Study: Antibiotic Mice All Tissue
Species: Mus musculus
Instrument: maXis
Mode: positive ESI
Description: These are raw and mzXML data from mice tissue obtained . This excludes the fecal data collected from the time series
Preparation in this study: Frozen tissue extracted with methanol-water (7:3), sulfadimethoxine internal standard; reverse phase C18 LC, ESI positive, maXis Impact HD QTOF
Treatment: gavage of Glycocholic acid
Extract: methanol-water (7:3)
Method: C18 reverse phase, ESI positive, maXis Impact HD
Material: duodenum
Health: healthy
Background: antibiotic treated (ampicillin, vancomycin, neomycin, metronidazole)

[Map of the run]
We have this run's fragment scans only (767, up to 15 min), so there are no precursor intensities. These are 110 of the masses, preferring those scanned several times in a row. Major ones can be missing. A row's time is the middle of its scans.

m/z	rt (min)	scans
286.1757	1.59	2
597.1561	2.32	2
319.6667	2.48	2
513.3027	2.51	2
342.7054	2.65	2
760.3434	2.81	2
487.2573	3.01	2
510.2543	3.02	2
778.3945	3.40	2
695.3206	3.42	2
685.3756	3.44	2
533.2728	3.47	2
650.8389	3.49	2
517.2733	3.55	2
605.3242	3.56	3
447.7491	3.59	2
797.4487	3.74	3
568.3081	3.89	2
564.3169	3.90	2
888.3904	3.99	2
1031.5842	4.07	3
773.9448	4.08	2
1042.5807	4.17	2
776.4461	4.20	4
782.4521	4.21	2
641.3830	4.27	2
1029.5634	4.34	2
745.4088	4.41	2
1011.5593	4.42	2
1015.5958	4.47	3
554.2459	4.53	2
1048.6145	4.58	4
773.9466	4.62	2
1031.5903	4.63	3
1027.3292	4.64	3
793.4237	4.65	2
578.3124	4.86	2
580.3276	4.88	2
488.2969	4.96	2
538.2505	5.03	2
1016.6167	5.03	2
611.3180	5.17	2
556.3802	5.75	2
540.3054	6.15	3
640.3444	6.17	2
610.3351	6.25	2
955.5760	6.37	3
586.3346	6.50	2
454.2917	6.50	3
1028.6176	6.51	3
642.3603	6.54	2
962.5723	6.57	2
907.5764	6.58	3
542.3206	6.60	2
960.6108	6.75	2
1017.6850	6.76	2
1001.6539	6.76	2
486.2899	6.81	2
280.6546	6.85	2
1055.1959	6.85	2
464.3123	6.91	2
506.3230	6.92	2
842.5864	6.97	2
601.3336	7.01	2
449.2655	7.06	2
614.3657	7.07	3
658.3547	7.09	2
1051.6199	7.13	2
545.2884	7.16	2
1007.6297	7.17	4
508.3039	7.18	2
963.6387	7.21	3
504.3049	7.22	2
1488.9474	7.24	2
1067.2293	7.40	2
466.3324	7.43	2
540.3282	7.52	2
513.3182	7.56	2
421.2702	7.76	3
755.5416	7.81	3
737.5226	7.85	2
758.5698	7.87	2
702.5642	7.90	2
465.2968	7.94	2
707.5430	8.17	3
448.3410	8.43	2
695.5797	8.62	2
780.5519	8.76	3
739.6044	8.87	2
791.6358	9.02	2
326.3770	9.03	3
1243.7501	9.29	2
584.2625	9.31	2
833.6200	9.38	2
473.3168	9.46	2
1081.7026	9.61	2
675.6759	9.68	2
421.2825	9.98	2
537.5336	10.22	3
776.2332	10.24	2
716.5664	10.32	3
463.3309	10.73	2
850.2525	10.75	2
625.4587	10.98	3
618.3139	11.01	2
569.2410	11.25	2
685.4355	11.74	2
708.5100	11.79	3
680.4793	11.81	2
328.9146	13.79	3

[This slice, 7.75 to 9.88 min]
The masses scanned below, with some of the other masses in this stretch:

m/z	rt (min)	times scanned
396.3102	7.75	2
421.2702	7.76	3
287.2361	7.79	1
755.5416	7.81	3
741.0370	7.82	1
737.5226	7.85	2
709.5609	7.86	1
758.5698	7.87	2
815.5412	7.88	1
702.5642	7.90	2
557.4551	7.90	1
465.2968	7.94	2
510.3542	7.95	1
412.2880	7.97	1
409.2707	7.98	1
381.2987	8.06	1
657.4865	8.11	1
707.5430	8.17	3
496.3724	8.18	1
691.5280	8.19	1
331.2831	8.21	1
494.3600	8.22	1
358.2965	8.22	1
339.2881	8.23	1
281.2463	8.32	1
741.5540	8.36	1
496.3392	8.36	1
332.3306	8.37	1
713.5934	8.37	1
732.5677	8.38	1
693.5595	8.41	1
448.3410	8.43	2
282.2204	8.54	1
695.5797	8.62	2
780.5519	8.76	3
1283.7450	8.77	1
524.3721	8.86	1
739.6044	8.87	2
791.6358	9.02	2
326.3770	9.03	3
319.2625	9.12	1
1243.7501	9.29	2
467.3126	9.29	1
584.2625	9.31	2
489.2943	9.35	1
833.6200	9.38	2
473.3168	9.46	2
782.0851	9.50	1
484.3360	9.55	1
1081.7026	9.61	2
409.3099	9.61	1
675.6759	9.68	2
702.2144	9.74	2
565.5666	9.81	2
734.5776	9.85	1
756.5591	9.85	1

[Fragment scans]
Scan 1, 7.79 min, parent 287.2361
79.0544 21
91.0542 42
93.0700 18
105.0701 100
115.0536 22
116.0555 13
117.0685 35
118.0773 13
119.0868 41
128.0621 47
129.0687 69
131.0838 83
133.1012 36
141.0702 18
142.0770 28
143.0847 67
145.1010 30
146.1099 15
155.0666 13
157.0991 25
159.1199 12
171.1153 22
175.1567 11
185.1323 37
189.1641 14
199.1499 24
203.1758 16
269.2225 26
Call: Composition C20H31O+; not identified further.
Assigned peaks: 79.0544 C6H7+; 91.0542 C7H7+; 93.0700 C7H9+; 105.0701 C8H9+; 115.0536 C9H7+; 118.0773 C9H10+•; 128.0621 C10H8+•; 129.0687 C10H9+; 133.1012 C10H13+; 141.0702 C11H9+; 142.0770 C11H10+•; 143.0847 C11H11+; 145.1010 C11H13+; 171.1153 C13H15+; 185.1323 C14H17+; 189.1641 C14H21+

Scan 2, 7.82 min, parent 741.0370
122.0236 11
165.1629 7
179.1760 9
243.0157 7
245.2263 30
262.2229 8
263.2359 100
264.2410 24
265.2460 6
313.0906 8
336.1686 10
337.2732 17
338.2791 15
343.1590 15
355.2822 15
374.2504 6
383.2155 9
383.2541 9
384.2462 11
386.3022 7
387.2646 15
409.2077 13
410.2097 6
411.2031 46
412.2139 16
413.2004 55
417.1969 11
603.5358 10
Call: By mass alone: 165.1629 C12H21+. No confident formula. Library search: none.

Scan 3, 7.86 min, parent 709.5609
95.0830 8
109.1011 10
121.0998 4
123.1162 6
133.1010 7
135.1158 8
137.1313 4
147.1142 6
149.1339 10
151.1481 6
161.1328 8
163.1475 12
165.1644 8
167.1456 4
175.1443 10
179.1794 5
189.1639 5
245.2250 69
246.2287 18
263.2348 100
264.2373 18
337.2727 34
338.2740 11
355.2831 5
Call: Composition C42H77O8+; not identified further.
Assigned peaks: 109.1011 C8H13+; 123.1162 C9H15+; 133.1010 C10H13+; 135.1158 C10H15+; 137.1313 C10H17+; 151.1481 C11H19+; 161.1328 C12H17+; 163.1475 C12H19+; 179.1794 C13H23+; 189.1639 C14H21+; 245.2250 C18H29+; 263.2348 C18H31O+; 337.2727 C21H37O3+; 355.2831 C21H39O4+

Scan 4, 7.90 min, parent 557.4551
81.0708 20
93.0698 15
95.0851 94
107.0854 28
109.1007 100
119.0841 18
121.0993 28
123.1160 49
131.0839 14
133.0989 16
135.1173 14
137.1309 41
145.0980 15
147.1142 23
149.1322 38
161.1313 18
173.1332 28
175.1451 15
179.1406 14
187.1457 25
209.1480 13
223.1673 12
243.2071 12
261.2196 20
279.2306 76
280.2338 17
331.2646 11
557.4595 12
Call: Composition C36H61O4+; not identified further.
Assigned peaks: 93.0698 C7H9+; 95.0851 C7H11+; 107.0854 C8H11+; 109.1007 C8H13+; 123.1160 C9H15+; 135.1173 C10H15+; 149.1322 C11H17+; 161.1313 C12H17+; 223.1673 C14H23O2+; 261.2196 C18H29O+; 279.2306 C18H31O2+; 557.4595 precursor

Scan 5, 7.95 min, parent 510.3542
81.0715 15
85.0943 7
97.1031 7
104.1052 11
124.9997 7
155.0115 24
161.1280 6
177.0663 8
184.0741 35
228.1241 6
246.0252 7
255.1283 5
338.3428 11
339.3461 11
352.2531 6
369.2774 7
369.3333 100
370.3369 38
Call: Composition C25H53NO7P+; not identified further. Likely class: Glycerophospholipids.
Assigned peaks: 124.9997 C2H6O4P+; 177.0663 C7H14O3P+; 338.3428 C22H44NO+; 369.2774 C18H42O5P+; 369.3333 C23H45O3+

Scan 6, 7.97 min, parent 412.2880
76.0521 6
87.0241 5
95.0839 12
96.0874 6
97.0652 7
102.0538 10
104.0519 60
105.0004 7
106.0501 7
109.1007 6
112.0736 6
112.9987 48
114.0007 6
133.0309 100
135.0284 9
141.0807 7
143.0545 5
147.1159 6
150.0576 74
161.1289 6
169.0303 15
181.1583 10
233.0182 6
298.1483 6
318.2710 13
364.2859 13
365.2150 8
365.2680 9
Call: Level 3: C23H41NO3S | [M+H]+ | FA 18:2 amide of methionine or isomer. Double-bond position and branching are not determined.
Assigned peaks: 102.0538 C4H8NO2+; 104.0519 C4H10NS+; 106.0501 C3H8NO3+; 109.1007 C8H13+; 133.0309 C5H9O2S+; 147.1159 C11H15+; 150.0576 C5H12NO2S+

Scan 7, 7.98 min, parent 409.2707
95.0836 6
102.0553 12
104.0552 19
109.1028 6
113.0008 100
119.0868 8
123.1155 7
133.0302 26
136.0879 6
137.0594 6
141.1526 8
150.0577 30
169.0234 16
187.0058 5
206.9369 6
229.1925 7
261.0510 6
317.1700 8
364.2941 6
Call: By mass alone: 169.0234 C6H5N2O4+, 102.0553 C4H8NO2+. No confident formula. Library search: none.

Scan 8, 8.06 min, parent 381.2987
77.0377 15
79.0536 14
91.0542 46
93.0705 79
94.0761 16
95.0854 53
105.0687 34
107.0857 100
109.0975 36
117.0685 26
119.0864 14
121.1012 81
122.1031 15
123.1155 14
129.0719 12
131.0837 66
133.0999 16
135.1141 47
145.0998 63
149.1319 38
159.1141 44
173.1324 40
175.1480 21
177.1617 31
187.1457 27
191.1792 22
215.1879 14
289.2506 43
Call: A weak lead: MG 20:3, C23H40O4, [M+H]+.
Assigned peaks: 77.0377 C6H5+; 79.0536 C6H7+; 91.0542 C7H7+; 93.0705 C7H9+; 95.0854 C7H11+; 105.0687 C8H9+; 107.0857 C8H11+; 117.0685 C9H9+; 121.1012 C9H13+; 123.1155 C9H15+; 133.0999 C10H13+; 145.0998 C11H13+; 149.1319 C11H17+; 173.1324 C13H17+; 175.1480 C13H19+; 191.1792 C14H23+; 289.2506 C20H33O+

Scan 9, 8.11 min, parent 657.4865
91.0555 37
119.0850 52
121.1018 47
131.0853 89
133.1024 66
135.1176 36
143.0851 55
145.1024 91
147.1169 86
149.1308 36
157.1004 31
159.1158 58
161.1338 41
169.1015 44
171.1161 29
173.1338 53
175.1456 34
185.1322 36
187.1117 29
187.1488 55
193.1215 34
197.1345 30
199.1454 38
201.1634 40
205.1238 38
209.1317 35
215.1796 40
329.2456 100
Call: Composition C44H65O4+; not identified further. Likely class: Fatty Acyls.
Assigned peaks: 119.0850 C9H11+; 121.1018 C9H13+; 131.0853 C10H11+; 143.0851 C11H11+; 147.1169 C11H15+; 157.1004 C12H13+; 159.1158 C12H15+; 169.1015 C13H13+; 171.1161 C13H15+; 185.1322 C14H17+; 187.1117 C13H15O+; 187.1488 C14H19+; 193.1215 C12H17O2+; 201.1634 C15H21+; 209.1317 C16H17+; 215.1796 C16H23+; 329.2456 C22H33O2+

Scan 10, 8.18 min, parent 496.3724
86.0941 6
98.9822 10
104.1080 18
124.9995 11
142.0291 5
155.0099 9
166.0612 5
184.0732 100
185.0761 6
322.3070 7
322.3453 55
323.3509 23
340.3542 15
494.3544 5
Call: Ion C25H55NO6P+, likely [M+H]+ of C25H54NO6P; structure open.
Assigned peaks: 124.9995 C2H6O4P+; 155.0099 C3H8O5P+; 184.0732 C5H15NO4P+; 322.3453 C22H44N+; 340.3542 C22H46NO+

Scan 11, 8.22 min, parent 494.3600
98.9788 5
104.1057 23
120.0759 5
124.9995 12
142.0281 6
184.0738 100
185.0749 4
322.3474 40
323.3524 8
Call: Ion C25H53NO6P+, likely [M+H]+ of C25H52NO6P; structure open. Likely class: Glycerophospholipids.
Assigned peaks: 104.1057 C5H14NO+; 124.9995 C2H6O4P+; 184.0738 C5H15NO4P+; 322.3474 C22H44N+

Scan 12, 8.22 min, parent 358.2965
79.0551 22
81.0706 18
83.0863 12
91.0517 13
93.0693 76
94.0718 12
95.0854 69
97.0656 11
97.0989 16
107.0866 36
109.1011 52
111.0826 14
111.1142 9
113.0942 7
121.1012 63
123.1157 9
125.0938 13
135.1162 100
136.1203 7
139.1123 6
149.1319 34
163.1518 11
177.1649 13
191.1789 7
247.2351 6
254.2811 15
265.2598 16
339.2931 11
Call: By mass alone: 149.1319 C11H17+, 139.1123 C9H15O+, 135.1162 C10H15+, 123.1157 C9H15+, 121.1012 C9H13+, 109.1011 C8H13+, 97.0656 C6H9O+, 95.0854 C7H11+, 93.0693 C7H9+, 81.0706 C6H9+. Ranked ion formulas (unconfirmed): C20H40NO4+, score 0.45. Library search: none.

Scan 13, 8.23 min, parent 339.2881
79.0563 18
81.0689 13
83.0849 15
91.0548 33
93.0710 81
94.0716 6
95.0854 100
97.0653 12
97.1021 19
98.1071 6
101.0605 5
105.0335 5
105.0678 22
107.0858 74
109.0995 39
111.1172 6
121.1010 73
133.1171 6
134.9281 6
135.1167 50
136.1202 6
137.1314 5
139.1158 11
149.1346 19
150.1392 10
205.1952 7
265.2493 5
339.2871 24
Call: Composition C21H39O3+; not identified further.
Assigned peaks: 81.0689 C6H9+; 83.0849 C6H11+; 91.0548 C7H7+; 95.0854 C7H11+; 97.0653 C6H9O+; 105.0335 C7H5O+; 107.0858 C8H11+; 111.1172 C8H15+; 121.1010 C9H13+; 135.1167 C10H15+; 137.1314 C10H17+; 205.1952 C15H25+; 339.2871 precursor

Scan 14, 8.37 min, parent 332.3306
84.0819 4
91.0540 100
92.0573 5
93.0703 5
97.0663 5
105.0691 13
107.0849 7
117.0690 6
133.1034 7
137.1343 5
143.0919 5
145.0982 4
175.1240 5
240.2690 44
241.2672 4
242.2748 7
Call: Benzyl-dimethyl-tetradecylammonium, CCCCCCCCCCCCCC[N+](C)(C)Cc1ccccc1 or a close isomer (C23H42N, [M]+).
Structure candidates for C23H42N [M]+, most likely first: Benzyl-dimethyl-tetradecylammonium, CCCCCCCCCCCCCC[N+](C)(C)Cc1ccccc1 (0.46); not listed (0.54)
Assigned peaks: 91.0540 C7H7+; 93.0703 C7H9+; 105.0691 C8H9+; 107.0849 C8H11+; 117.0690 C9H9+; 240.2690 C16H34N+

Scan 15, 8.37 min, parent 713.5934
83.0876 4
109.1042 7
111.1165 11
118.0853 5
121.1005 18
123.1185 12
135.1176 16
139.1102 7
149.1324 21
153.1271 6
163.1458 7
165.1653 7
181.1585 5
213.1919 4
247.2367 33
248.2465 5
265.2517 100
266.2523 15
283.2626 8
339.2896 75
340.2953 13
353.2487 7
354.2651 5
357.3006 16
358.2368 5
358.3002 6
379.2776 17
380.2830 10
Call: Composition C42H81O8+; not identified further.
Assigned peaks: 111.1165 C8H15+; 121.1005 C9H13+; 149.1324 C11H17+; 153.1271 C10H17O+; 181.1585 C12H21O+; 265.2517 C18H33O+; 283.2626 C18H35O2+; 339.2896 C21H39O3+; 353.2487 C24H33O2+; 357.3006 C21H41O4+

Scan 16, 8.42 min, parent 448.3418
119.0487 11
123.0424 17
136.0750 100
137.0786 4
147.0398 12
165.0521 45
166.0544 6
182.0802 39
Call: C27H45NO4, [M+H]+, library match (level 2). SMILES CCCCCCCCCCCCCCCCCC(=O)NC(Cc1ccc(O)cc1)C(=O)O Chain, branch and double-bond positions are not determined.
Assigned peaks: 119.0487 C8H7O+; 136.0750 C8H10NO+; 182.0802 C9H12NO3+

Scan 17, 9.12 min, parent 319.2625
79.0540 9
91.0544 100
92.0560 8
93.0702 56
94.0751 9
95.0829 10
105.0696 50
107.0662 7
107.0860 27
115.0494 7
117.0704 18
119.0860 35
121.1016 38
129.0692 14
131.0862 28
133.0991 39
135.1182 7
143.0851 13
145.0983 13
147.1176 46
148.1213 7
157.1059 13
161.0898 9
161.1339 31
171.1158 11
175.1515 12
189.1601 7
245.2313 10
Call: Composition C21H35O2+; not identified further.
Assigned peaks: 79.0540 C6H7+; 91.0544 C7H7+; 93.0702 C7H9+; 105.0696 C8H9+; 107.0860 C8H11+; 117.0704 C9H9+; 119.0860 C9H11+; 121.1016 C9H13+; 129.0692 C10H9+; 131.0862 C10H11+; 143.0851 C11H11+; 171.1158 C13H15+

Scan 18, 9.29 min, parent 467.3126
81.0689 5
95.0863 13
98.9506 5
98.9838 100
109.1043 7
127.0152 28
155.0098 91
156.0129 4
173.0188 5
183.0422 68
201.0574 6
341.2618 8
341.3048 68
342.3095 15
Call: Ion C23H48O7P+, likely [M+H]+ of C23H47O7P; structure open.
Structure candidates for C23H47O7P [M+H]+, most likely first: CCCCCCCCCCCCCCCCCC(=O)OCC(O)COP(=O)(O)OCC (in silico) (0.20); not listed (0.80)
Assigned peaks: 81.0689 C6H9+; 95.0863 C7H11+; 98.9838 H4O4P+; 127.0152 C2H8O4P+; 155.0098 C3H8O5P+; 183.0422 C5H12O5P+; 341.3048 C21H41O3+

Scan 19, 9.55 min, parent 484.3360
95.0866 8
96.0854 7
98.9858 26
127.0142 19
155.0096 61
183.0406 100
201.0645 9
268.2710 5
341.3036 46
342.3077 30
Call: Best ion formula, uncertain: C23H51NO7P+. Likely class: Glycerophospholipids.
Assigned peaks: 127.0142 C2H8O4P+; 155.0096 C3H8O5P+; 183.0406 C5H12O5P+; 341.3036 C21H41O3+

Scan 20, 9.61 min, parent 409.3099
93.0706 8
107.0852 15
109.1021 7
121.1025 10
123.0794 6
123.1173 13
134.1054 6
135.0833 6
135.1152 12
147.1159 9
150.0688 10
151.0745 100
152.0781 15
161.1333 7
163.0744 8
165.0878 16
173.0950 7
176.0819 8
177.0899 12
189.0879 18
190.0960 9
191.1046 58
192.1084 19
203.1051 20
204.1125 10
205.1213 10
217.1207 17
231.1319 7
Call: Composition C28H41O2+; not identified further.
Structure candidates for C28H42O3 [M+H-H2O]+, most likely first: 13'-Hydroxy-gamma-tocotrienol, CC(=CCCC(C)=CCCC(C)=CCCC1(C)CCc2cc(O)c(C)c(C)c2O1)CO (0.12); not listed (0.88)
Assigned peaks: 93.0706 C7H9+; 107.0852 C8H11+; 123.0794 C8H11O+; 123.1173 C9H15+; 147.1159 C11H15+; 151.0745 C9H11O2+; 163.0744 C10H11O2+; 173.0950 C12H13O+; 177.0899 C11H13O2+; 203.1051 C13H15O2+; 205.1213 C13H17O2+; 217.1207 C14H17O2+

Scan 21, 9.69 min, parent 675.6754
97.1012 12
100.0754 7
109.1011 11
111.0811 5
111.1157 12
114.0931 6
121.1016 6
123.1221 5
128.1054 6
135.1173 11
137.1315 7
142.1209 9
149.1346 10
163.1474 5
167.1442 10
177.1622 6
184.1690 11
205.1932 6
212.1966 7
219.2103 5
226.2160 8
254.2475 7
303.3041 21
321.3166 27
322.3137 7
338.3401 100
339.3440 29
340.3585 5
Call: Composition C44H87N2O2+; not identified further.
Assigned peaks: 97.1012 C7H13+; 100.0754 C5H10NO+; 109.1011 C8H13+; 111.0811 C7H11O+; 111.1157 C8H15+; 121.1016 C9H13+; 135.1173 C10H15+; 137.1315 C10H17+; 163.1474 C12H19+; 177.1622 C13H21+; 184.1690 C11H22NO+; 205.1932 C15H25+; 219.2103 C16H27+; 226.2160 C14H28NO+; 254.2475 C16H32NO+; 303.3041 C22H39+; 338.3401 C22H44NO+; 340.3585 C22H46NO+

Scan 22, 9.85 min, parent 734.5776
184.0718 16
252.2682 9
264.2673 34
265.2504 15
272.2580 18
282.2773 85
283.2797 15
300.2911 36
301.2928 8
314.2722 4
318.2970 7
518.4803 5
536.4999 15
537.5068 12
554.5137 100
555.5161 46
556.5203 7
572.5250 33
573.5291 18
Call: Ion C40H80NO10+, likely [M+H]+ of C40H79NO10; structure open.
Assigned peaks: 252.2682 C17H34N+; 264.2673 C18H34N+; 265.2504 C18H33O+; 272.2580 C16H34NO2+; 282.2773 C18H36NO+; 536.4999 C34H66NO3+; 554.5137 C34H68NO4+; 572.5250 C34H70NO5+

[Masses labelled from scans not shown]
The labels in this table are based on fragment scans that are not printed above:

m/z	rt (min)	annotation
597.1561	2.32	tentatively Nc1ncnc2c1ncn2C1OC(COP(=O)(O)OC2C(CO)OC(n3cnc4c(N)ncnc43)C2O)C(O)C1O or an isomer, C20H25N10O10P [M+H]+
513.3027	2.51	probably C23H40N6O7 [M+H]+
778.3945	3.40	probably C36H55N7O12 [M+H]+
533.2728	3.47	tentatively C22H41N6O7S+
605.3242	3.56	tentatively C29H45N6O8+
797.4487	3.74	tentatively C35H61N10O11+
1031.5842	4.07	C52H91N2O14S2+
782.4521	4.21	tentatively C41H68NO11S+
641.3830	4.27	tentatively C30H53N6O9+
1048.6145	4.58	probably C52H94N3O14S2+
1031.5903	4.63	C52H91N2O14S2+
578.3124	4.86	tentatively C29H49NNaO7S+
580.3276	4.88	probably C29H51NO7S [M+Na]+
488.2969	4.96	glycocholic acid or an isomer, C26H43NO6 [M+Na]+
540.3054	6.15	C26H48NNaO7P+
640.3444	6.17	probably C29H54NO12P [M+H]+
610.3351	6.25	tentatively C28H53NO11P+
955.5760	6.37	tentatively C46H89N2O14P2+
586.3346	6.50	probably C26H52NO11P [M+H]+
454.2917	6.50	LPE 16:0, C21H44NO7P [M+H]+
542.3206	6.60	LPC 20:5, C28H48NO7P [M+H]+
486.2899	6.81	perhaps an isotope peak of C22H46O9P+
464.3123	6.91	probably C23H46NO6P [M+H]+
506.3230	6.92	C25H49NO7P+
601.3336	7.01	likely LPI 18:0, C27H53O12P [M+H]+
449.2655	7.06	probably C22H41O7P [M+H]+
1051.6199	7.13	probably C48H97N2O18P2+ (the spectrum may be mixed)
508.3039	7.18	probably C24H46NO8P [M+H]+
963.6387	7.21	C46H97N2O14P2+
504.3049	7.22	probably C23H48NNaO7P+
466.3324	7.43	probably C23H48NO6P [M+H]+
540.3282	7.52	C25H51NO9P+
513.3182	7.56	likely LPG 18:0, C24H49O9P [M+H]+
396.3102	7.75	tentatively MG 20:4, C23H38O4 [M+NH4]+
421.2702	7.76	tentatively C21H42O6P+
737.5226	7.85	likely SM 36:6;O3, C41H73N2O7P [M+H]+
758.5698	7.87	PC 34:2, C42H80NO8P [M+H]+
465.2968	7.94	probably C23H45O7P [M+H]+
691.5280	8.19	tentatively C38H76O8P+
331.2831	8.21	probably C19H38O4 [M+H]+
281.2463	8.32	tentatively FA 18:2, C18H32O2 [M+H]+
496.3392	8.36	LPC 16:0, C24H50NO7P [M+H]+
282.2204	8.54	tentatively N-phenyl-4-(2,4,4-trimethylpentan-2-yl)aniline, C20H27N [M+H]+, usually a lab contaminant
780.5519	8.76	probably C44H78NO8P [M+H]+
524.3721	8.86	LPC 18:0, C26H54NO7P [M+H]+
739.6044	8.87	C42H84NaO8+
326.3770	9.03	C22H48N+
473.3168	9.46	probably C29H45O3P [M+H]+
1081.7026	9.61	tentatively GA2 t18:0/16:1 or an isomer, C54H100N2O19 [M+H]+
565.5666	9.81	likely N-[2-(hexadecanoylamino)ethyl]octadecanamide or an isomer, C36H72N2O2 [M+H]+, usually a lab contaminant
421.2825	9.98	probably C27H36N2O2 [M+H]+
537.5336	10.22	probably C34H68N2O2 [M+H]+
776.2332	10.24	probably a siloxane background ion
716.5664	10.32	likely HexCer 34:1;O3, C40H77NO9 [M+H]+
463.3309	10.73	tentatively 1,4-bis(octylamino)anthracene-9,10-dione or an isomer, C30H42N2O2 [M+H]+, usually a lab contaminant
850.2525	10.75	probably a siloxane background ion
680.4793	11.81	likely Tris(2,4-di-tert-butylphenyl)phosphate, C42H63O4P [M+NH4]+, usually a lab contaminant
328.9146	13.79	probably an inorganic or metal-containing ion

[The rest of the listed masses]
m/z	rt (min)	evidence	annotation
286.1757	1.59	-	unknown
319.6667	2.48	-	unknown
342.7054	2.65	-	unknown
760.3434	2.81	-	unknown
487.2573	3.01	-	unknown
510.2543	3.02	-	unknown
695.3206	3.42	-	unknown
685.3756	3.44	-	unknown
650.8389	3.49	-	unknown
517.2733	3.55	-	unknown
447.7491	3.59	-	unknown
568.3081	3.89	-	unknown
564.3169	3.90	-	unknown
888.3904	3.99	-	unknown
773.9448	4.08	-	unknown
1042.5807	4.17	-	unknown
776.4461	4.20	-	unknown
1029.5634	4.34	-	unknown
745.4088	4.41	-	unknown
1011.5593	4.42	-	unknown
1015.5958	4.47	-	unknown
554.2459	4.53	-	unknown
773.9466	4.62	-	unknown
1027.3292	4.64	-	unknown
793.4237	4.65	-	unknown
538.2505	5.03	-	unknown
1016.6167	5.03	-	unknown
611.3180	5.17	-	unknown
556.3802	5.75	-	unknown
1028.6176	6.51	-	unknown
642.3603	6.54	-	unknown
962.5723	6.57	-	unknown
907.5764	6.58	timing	probably [2M+H]+ of the molecule that gives 454.2917 (LPE 16:0)
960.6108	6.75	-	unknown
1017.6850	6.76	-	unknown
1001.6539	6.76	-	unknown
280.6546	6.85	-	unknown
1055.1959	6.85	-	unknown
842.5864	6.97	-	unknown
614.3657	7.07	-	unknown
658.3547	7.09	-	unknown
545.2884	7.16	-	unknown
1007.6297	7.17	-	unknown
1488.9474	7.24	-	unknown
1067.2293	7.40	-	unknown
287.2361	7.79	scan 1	C20H31O+
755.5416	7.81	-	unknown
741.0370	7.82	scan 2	unknown
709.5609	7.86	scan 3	C42H77O8+
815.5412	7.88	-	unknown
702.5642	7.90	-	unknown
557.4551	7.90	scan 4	C36H61O4+
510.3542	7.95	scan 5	C25H53NO7P+
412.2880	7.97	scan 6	tentatively FA 18:2 amide of methionine or an isomer, C23H41NO3S [M+H]+
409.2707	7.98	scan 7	unknown
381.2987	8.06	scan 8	tentatively MG 20:3, C23H40O4 [M+H]+
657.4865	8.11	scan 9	C44H65O4+
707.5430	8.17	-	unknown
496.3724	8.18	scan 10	probably C25H54NO6P [M+H]+
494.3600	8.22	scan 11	probably C25H52NO6P [M+H]+
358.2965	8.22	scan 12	unknown
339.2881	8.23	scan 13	C21H39O3+
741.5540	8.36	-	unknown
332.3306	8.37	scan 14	Benzyl-dimethyl-tetradecylammonium or an isomer, C23H42N [M]+, usually a lab contaminant
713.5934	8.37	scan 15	C42H81O8+
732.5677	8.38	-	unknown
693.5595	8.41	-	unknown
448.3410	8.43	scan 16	putatively CCCCCCCCCCCCCCCCCC(=O)NC(Cc1ccc(O)cc1)C(=O)O or an isomer, C27H45NO4 [M+H]+
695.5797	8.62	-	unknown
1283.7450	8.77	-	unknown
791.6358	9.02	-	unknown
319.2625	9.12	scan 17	C21H35O2+
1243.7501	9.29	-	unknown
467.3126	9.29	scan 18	probably C23H47O7P [M+H]+
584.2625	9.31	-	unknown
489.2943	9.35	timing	probably [M+Na]+ of the molecule that gives 467.3126 (C23H47O7P)
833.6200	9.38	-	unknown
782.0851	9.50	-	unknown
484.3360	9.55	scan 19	tentatively C23H51NO7P+
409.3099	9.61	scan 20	C28H41O2+
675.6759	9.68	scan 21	C44H87N2O2+
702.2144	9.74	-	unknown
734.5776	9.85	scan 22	probably C40H79NO10 [M+H]+
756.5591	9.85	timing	probably [M+Na]+ of the molecule that gives 734.5776 (C40H79NO10)
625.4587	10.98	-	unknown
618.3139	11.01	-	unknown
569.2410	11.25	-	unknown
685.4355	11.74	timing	probably [M+Na]+ of the molecule that gives 680.4793 (likely Tris(2,4-di-tert-butylphenyl)phosphate), usually a lab contaminant
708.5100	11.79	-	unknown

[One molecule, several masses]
- At 6.50 min, 2 masses probably come from one molecule, LPE 16:0 (C21H44NO7P): 454.2917 [M+H]+ and 907.5764 [2M+H]+.
- At 9.29 min, 2 masses probably come from one molecule, C23H47O7P: 467.3126 [M+H]+ and 489.2943 [M+Na]+.
- At 9.85 min, 2 masses probably come from one molecule, C40H79NO10: 734.5776 [M+H]+ and 756.5591 [M+Na]+.
- At 11.81 min, 2 masses probably come from one molecule, likely Tris(2,4-di-tert-butylphenyl)phosphate (C42H63O4P), usually a lab contaminant: 680.4793 [M+NH4]+ and 685.4355 [M+Na]+.